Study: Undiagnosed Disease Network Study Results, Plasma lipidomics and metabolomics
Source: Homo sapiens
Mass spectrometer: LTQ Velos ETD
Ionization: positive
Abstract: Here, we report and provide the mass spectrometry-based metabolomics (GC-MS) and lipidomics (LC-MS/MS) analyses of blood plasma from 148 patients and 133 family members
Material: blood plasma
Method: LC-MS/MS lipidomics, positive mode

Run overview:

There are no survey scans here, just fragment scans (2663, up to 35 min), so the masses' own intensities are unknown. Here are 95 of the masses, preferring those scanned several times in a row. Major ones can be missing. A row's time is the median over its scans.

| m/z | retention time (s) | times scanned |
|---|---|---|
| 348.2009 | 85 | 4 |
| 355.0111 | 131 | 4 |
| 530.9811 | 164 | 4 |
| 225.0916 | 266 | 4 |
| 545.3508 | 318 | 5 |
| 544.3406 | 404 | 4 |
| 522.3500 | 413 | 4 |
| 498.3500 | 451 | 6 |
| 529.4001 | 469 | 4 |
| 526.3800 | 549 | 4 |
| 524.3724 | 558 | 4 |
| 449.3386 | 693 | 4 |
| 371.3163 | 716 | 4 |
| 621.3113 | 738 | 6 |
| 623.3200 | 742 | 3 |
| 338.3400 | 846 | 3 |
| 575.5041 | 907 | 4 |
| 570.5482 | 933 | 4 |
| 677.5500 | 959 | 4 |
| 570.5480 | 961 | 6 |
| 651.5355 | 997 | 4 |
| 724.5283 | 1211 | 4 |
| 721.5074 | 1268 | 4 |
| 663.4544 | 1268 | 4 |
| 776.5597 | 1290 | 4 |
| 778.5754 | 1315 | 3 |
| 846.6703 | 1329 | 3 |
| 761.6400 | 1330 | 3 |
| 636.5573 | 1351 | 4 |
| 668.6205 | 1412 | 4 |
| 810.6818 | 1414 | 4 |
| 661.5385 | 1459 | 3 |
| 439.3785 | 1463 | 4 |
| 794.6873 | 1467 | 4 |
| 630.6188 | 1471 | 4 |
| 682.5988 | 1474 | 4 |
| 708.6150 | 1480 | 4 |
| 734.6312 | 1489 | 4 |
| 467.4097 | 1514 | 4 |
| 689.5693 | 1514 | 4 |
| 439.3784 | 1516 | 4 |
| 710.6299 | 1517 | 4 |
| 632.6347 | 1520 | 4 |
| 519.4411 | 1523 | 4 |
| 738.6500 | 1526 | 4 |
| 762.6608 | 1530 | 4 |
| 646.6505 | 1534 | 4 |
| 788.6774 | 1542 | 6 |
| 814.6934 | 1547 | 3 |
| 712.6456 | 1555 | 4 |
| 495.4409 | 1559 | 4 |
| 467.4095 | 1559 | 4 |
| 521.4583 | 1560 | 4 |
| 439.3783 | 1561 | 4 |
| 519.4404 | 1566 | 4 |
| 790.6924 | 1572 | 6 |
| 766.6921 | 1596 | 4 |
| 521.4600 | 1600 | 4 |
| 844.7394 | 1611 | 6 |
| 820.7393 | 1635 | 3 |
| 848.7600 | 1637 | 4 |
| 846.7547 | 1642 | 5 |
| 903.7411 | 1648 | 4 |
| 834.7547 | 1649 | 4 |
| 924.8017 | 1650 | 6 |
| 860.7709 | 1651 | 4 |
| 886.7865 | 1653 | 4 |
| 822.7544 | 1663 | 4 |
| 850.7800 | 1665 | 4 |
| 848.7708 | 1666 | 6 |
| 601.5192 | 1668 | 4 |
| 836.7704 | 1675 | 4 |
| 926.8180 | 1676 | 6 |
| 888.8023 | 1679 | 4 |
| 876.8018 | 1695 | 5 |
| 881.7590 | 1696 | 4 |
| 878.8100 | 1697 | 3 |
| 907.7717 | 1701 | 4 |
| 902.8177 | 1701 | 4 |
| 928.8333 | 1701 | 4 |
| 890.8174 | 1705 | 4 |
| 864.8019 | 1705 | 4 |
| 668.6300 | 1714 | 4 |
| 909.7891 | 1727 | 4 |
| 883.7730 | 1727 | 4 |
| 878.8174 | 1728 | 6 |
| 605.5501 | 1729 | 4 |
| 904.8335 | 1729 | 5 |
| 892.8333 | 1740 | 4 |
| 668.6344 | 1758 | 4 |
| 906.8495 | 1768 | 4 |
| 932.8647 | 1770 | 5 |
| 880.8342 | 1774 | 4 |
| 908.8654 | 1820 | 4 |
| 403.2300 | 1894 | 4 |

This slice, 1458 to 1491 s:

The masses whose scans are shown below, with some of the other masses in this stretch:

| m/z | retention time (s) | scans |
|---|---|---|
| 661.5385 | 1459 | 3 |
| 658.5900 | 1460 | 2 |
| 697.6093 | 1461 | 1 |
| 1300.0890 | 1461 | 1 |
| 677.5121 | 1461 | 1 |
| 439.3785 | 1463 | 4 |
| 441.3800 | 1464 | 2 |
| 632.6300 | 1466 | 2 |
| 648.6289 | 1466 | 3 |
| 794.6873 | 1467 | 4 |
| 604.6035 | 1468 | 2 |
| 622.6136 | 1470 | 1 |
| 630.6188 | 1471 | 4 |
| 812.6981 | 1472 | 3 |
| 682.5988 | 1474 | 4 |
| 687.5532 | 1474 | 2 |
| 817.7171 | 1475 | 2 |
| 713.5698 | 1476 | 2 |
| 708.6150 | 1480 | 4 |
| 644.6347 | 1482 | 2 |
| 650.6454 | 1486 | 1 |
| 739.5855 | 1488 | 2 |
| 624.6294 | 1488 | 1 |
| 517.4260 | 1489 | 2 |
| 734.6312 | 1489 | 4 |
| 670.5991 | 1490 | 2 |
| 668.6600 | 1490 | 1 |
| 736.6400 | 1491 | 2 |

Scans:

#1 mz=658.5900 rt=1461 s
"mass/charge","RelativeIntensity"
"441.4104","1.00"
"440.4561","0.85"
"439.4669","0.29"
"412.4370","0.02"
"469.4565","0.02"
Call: Tentative composition C39H78NO6+. What was isolated is the M+2 isotope of that ion.

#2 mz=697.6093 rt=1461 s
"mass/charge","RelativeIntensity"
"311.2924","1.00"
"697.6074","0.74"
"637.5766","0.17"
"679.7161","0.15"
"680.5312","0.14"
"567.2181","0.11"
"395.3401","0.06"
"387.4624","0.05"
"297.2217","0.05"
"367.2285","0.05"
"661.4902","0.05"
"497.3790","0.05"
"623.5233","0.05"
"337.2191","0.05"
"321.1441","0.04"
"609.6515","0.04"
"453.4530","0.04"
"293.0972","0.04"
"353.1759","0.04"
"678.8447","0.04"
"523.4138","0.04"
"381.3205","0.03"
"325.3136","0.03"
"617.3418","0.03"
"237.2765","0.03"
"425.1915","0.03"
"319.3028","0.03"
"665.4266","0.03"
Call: Tentative composition C41H81N2O6+. Another ion of the same compound would help confirm this.

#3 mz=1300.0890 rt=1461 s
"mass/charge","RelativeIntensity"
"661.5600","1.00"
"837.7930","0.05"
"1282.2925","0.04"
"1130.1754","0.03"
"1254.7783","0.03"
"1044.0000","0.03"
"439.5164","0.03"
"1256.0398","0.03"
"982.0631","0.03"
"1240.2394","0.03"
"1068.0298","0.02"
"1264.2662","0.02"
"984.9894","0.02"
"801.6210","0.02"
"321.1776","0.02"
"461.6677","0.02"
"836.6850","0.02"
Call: The ion is C78H148NaO12+. Another ion of the same compound would help confirm this. Some main peaks are unassigned, so the spectrum may be mixed.

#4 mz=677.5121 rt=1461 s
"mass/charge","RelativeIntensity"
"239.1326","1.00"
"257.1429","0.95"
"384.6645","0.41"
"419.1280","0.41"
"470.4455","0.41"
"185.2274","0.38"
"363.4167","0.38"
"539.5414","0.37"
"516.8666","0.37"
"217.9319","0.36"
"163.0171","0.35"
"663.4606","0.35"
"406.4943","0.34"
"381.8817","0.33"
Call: Tentative composition C39H74KO6+. Another ion of the same compound would help confirm this.

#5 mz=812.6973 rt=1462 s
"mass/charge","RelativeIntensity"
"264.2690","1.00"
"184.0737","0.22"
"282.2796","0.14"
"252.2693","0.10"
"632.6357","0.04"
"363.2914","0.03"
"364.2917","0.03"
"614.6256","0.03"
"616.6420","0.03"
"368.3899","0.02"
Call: The fragments point to hexosylceramide: HexCer 18:1;O2/24:0, C48H93NO8, [M+H]+.
Peak assignments:
252.2693 C17H34N+
264.2690 C18H34N+
282.2796 C18H36NO+
632.6357 C42H82NO2+

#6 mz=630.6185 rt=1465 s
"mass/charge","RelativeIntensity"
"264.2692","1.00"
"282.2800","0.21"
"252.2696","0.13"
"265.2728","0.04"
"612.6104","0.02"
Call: The ion is C42H80NO2+.
Peak assignments:
252.2696 C17H34N+
264.2692 C18H34N+
282.2800 C18H36NO+

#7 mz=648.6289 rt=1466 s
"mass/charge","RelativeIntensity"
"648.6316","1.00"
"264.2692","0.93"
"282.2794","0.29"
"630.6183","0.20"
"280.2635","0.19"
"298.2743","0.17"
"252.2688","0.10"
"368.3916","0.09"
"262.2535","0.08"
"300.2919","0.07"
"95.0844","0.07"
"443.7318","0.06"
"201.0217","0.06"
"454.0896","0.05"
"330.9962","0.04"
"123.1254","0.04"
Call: Level 3: Cer 18:1;O2/24:1 | C42H81NO3 | [M+H]+.
Peak assignments:
252.2688 C17H34N+
262.2535 C18H32N+
264.2692 C18H34N+
280.2635 C18H34NO+
282.2794 C18H36NO+
298.2743 C18H36NO2+
630.6183 C42H80NO2+ (H2O lost)
648.6316 precursor

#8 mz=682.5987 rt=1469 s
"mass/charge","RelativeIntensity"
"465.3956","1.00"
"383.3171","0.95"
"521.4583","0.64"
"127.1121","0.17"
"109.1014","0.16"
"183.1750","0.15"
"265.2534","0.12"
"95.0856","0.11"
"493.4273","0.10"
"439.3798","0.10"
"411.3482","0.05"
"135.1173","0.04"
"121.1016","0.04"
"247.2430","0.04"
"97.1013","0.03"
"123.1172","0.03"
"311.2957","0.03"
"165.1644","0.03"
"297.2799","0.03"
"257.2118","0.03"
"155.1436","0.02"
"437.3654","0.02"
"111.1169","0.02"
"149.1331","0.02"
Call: triacylglycerol; TG 38:1; C41H76O6; [M+NH4]+.
Peak assignments:
95.0856 C7H11+
109.1014 C8H13+
121.1016 C9H13+
127.1121 C8H15O+
135.1173 C10H15+
183.1750 C12H23O+
265.2534 C18H33O+
383.3171 C23H43O4+
411.3482 C25H47O4+
439.3798 C27H51O4+
465.3956 C29H53O4+
493.4273 C31H57O4+
521.4583 C33H61O4+

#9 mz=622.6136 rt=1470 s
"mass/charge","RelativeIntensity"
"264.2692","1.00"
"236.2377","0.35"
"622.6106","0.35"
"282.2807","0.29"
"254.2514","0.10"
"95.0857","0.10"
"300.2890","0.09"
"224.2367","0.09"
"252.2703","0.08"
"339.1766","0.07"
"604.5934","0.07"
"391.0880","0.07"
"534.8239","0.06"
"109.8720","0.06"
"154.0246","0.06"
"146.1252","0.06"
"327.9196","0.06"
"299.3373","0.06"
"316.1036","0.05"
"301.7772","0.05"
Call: [M+H]+ of Cer 40:1;O2, C40H79NO3 (rule-based lipid annotation).
Peak assignments:
95.0857 C7H11+
236.2377 C16H30N+
264.2692 C18H34N+
282.2807 C18H36NO+
300.2890 C18H38NO2+
622.6106 precursor

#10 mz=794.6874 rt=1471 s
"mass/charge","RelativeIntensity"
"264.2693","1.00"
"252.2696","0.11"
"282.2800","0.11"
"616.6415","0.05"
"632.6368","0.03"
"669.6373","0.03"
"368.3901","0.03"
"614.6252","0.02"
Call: C48H92NO7+; most likely C48H93NO8 as [M+H-H2O]+. No structure assigned. Likely class: Sphingolipids.
Peak assignments:
252.2696 C17H34N+
264.2693 C18H34N+
282.2800 C18H36NO+
616.6415 C42H82NO+

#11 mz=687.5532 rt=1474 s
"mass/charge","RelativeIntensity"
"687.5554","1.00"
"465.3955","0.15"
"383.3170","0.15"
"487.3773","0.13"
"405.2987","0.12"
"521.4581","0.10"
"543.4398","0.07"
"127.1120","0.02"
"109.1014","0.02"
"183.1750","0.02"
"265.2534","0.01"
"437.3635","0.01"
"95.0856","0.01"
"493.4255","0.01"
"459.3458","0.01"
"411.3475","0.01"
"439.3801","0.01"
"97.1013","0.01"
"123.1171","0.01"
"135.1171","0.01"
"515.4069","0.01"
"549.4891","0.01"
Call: Elutes with scan 8, and the two masses fit one molecule, C41H76O6, as [M+NH4]+ there and [M+Na]+ here. The ion is then C41H76NaO6+.
Peak assignments:
95.0856 C7H11+
97.1013 C7H13+
109.1014 C8H13+
123.1171 C9H15+
127.1120 C8H15O+
135.1171 C10H15+
183.1750 C12H23O+
265.2534 C18H33O+
383.3170 C23H43O4+
405.2987 C23H42NaO4+
411.3475 C25H47O4+
437.3635 C27H49O4+
439.3801 C27H51O4+
459.3458 C27H48NaO4+
465.3955 C29H53O4+
487.3773 C29H52NaO4+
521.4581 C33H61O4+
543.4398 C33H60NaO4+
687.5554 precursor

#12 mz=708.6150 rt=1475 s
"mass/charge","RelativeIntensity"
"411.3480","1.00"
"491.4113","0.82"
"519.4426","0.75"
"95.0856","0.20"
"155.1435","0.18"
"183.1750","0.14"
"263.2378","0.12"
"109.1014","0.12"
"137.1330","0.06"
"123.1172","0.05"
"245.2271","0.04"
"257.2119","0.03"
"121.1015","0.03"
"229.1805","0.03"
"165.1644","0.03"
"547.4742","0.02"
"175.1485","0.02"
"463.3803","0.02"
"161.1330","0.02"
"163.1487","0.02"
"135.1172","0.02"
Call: Lipid: TG 40:2 (C43H78O6, [M+NH4]+). Only the total of carbons and double bonds is known.
Peak assignments:
95.0856 C7H11+
109.1014 C8H13+
123.1172 C9H15+
137.1330 C10H17+
155.1435 C10H19O+
183.1750 C12H23O+
245.2271 C18H29+
263.2378 C18H31O+
411.3480 C25H47O4+
491.4113 C31H55O4+
519.4426 C33H59O4+

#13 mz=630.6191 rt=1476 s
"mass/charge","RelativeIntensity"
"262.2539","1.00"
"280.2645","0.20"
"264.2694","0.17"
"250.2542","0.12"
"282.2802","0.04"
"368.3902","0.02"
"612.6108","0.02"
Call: Comes out with scan 7, and the two masses fit one molecule, C42H81NO3, as [M+H]+ there and [M+H-H2O]+ here. That would make the ion C42H80NO2+.
Peak assignments:
250.2542 C17H32N+
262.2539 C18H32N+
264.2694 C18H34N+
280.2645 C18H34NO+

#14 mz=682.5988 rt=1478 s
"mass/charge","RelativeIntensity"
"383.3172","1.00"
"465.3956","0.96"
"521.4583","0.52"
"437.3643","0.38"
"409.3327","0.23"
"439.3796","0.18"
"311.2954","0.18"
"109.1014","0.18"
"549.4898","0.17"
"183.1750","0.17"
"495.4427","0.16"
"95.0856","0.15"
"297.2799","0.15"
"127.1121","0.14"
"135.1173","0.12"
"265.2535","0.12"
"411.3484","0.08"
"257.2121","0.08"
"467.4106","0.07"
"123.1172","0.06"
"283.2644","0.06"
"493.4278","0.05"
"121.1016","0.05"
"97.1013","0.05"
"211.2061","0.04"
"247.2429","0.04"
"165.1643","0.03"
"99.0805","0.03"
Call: Lipid: TG 38:1 (C41H76O6, [M+NH4]+).
Peak assignments:
95.0856 C7H11+
97.1013 C7H13+
109.1014 C8H13+
121.1016 C9H13+
123.1172 C9H15+
127.1121 C8H15O+
135.1173 C10H15+
183.1750 C12H23O+
211.2061 C14H27O+
257.2121 C15H29O3+
265.2535 C18H33O+
283.2644 C18H35O2+
297.2799 C19H37O2+
311.2954 C20H39O2+
383.3172 C23H43O4+
409.3327 C25H45O4+
411.3484 C25H47O4+
437.3643 C27H49O4+
439.3796 C27H51O4+
465.3956 C29H53O4+
467.4106 C29H55O4+
493.4278 C31H57O4+
495.4427 C31H59O4+
521.4583 C33H61O4+
549.4898 C35H65O4+

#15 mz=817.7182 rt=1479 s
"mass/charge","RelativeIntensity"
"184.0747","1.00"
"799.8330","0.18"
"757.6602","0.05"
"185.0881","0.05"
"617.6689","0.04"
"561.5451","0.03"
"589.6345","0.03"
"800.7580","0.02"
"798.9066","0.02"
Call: sphingomyelin; SM 42:0;O2; C47H97N2O6P; [M+H]+.
Peak assignments:
757.6602 C44H90N2O5P+ (C3H8O lost)

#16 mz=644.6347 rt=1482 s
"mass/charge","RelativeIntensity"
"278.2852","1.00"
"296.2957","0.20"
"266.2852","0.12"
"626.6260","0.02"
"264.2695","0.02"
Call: The ion is C43H82NO2+.
Peak assignments:
266.2852 C18H36N+
278.2852 C19H36N+
296.2957 C19H38NO+

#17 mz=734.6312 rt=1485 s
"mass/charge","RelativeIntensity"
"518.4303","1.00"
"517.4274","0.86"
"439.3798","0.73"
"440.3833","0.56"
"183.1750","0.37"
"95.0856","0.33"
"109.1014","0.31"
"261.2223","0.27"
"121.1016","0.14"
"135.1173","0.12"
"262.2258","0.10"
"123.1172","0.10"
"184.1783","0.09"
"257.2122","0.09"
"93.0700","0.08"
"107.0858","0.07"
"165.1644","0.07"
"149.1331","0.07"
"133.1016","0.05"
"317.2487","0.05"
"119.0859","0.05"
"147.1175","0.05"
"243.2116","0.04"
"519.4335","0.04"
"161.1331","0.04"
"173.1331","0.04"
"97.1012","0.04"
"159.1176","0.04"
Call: Lipid: TG 42:3 (C45H80O6, [M+NH4]+).
Peak assignments:
93.0700 C7H9+
95.0856 C7H11+
97.1012 C7H13+
107.0858 C8H11+
109.1014 C8H13+
119.0859 C9H11+
121.1016 C9H13+
123.1172 C9H15+
133.1016 C10H13+
135.1173 C10H15+
147.1175 C11H15+
149.1331 C11H17+
159.1176 C12H15+
161.1331 C12H17+
165.1644 C12H21+
173.1331 C13H17+
183.1750 C12H23O+
243.2116 C18H27+
257.2122 C15H29O3+
261.2223 C18H29O+
317.2487 C21H33O2+
439.3798 C27H51O4+
517.4274 C33H57O4+

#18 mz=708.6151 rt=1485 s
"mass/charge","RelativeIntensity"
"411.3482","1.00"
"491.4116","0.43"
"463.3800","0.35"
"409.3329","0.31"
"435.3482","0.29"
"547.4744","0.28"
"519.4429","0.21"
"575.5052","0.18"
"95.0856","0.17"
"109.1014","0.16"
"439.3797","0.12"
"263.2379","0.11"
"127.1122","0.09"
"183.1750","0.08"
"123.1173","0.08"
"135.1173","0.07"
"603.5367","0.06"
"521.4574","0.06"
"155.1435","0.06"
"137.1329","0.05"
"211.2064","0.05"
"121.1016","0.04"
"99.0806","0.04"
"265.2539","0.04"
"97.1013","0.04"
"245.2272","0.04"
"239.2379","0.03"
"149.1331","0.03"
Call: triacylglycerol; TG 40:2; C43H78O6; [M+NH4]+.
Peak assignments:
95.0856 C7H11+
99.0806 C6H11O+
109.1014 C8H13+
121.1016 C9H13+
123.1173 C9H15+
127.1122 C8H15O+
135.1173 C10H15+
137.1329 C10H17+
155.1435 C10H19O+
183.1750 C12H23O+
211.2064 C14H27O+
263.2379 C18H31O+
265.2539 C18H33O+
409.3329 C25H45O4+
411.3482 C25H47O4+
435.3482 C27H47O4+
439.3797 C27H51O4+
463.3800 C29H51O4+
491.4116 C31H55O4+
519.4429 C33H59O4+
521.4574 C33H61O4+
547.4744 C35H63O4+
575.5052 C37H67O4+
603.5367 C39H71O4+

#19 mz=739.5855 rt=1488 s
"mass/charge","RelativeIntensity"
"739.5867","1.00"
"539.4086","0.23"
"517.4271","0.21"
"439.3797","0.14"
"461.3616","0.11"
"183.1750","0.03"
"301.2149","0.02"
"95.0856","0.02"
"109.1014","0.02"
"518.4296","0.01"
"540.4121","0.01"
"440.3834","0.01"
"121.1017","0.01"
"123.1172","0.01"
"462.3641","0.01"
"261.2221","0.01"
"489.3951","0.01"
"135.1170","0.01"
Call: Appears at about the same time as scan 17, and the two masses fit one molecule, C45H80O6, as [M+NH4]+ there and [M+Na]+ here. So this ion is probably C45H80NaO6+.
Peak assignments:
95.0856 C7H11+
109.1014 C8H13+
183.1750 C12H23O+
301.2149 C18H30NaO2+
439.3797 C27H51O4+
517.4271 C33H57O4+
539.4086 C33H56NaO4+
739.5867 precursor

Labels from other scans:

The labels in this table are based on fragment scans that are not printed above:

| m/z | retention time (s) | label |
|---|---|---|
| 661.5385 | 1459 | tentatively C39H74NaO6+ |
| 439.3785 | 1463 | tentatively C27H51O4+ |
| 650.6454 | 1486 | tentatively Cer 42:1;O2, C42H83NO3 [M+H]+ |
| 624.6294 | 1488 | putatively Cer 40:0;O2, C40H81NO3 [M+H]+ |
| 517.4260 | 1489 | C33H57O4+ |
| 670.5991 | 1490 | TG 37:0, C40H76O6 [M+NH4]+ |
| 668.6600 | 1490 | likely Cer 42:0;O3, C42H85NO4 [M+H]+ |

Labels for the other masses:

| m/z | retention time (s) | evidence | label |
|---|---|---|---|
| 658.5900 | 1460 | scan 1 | perhaps an isotope peak of C39H78NO6+ |
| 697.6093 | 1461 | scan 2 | tentatively C41H81N2O6+ |
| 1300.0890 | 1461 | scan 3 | probably C78H148NaO12+ (the spectrum may be mixed) |
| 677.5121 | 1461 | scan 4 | tentatively C39H74KO6+ |
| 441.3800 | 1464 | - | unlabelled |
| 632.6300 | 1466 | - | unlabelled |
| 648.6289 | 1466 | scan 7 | Cer 18:1;O2/24:1, C42H81NO3 [M+H]+ |
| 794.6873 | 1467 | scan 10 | probably C48H93NO8 [M+H-H2O]+ |
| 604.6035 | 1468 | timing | probably [M+H-H2O]+ of the molecule that gives 622.6136 (Cer 40:1;O2) |
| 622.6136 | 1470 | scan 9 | Cer 40:1;O2, C40H79NO3 [M+H]+ |
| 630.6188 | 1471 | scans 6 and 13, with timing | probably [M+H-H2O]+ of the molecule that gives 648.6289 (Cer 18:1;O2/24:1) |
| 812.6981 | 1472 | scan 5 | HexCer 18:1;O2/24:0, C48H93NO8 [M+H]+ |
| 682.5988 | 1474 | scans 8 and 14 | TG 38:1, C41H76O6 [M+NH4]+ |
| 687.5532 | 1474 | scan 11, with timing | probably [M+Na]+ of the molecule that gives 682.5988 (TG 38:1) |
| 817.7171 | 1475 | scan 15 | SM 42:0;O2, C47H97N2O6P [M+H]+ |
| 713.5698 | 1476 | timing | probably [M+Na]+ of the molecule that gives 708.6150 (TG 40:2) |
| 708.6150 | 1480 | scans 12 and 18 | TG 40:2, C43H78O6 [M+NH4]+ |
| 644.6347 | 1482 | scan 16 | C43H82NO2+ |
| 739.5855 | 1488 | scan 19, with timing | probably [M+Na]+ of the molecule that gives 734.6312 (TG 42:3) |
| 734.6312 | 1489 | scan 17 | TG 42:3, C45H80O6 [M+NH4]+ |
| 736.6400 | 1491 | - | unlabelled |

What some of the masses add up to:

- At 1466 s, 2 masses probably come from one molecule, Cer 18:1;O2/24:1 (C42H81NO3): 648.6289 [M+H]+ and 630.6188 [M+H-H2O]+.
- At 1470 s, 2 masses probably come from one molecule, Cer 40:1;O2 (C40H79NO3): 622.6136 [M+H]+ and 604.6035 [M+H-H2O]+.
- At 1474 s, 2 masses probably come from one molecule, TG 38:1 (C41H76O6): 682.5988 [M+NH4]+ and 687.5532 [M+Na]+.
- At 1480 s, 2 masses probably come from one molecule, TG 40:2 (C43H78O6): 708.6150 [M+NH4]+ and 713.5698 [M+Na]+.
- At 1489 s, 2 masses probably come from one molecule, TG 42:3 (C45H80O6): 734.6312 [M+NH4]+ and 739.5855 [M+Na]+.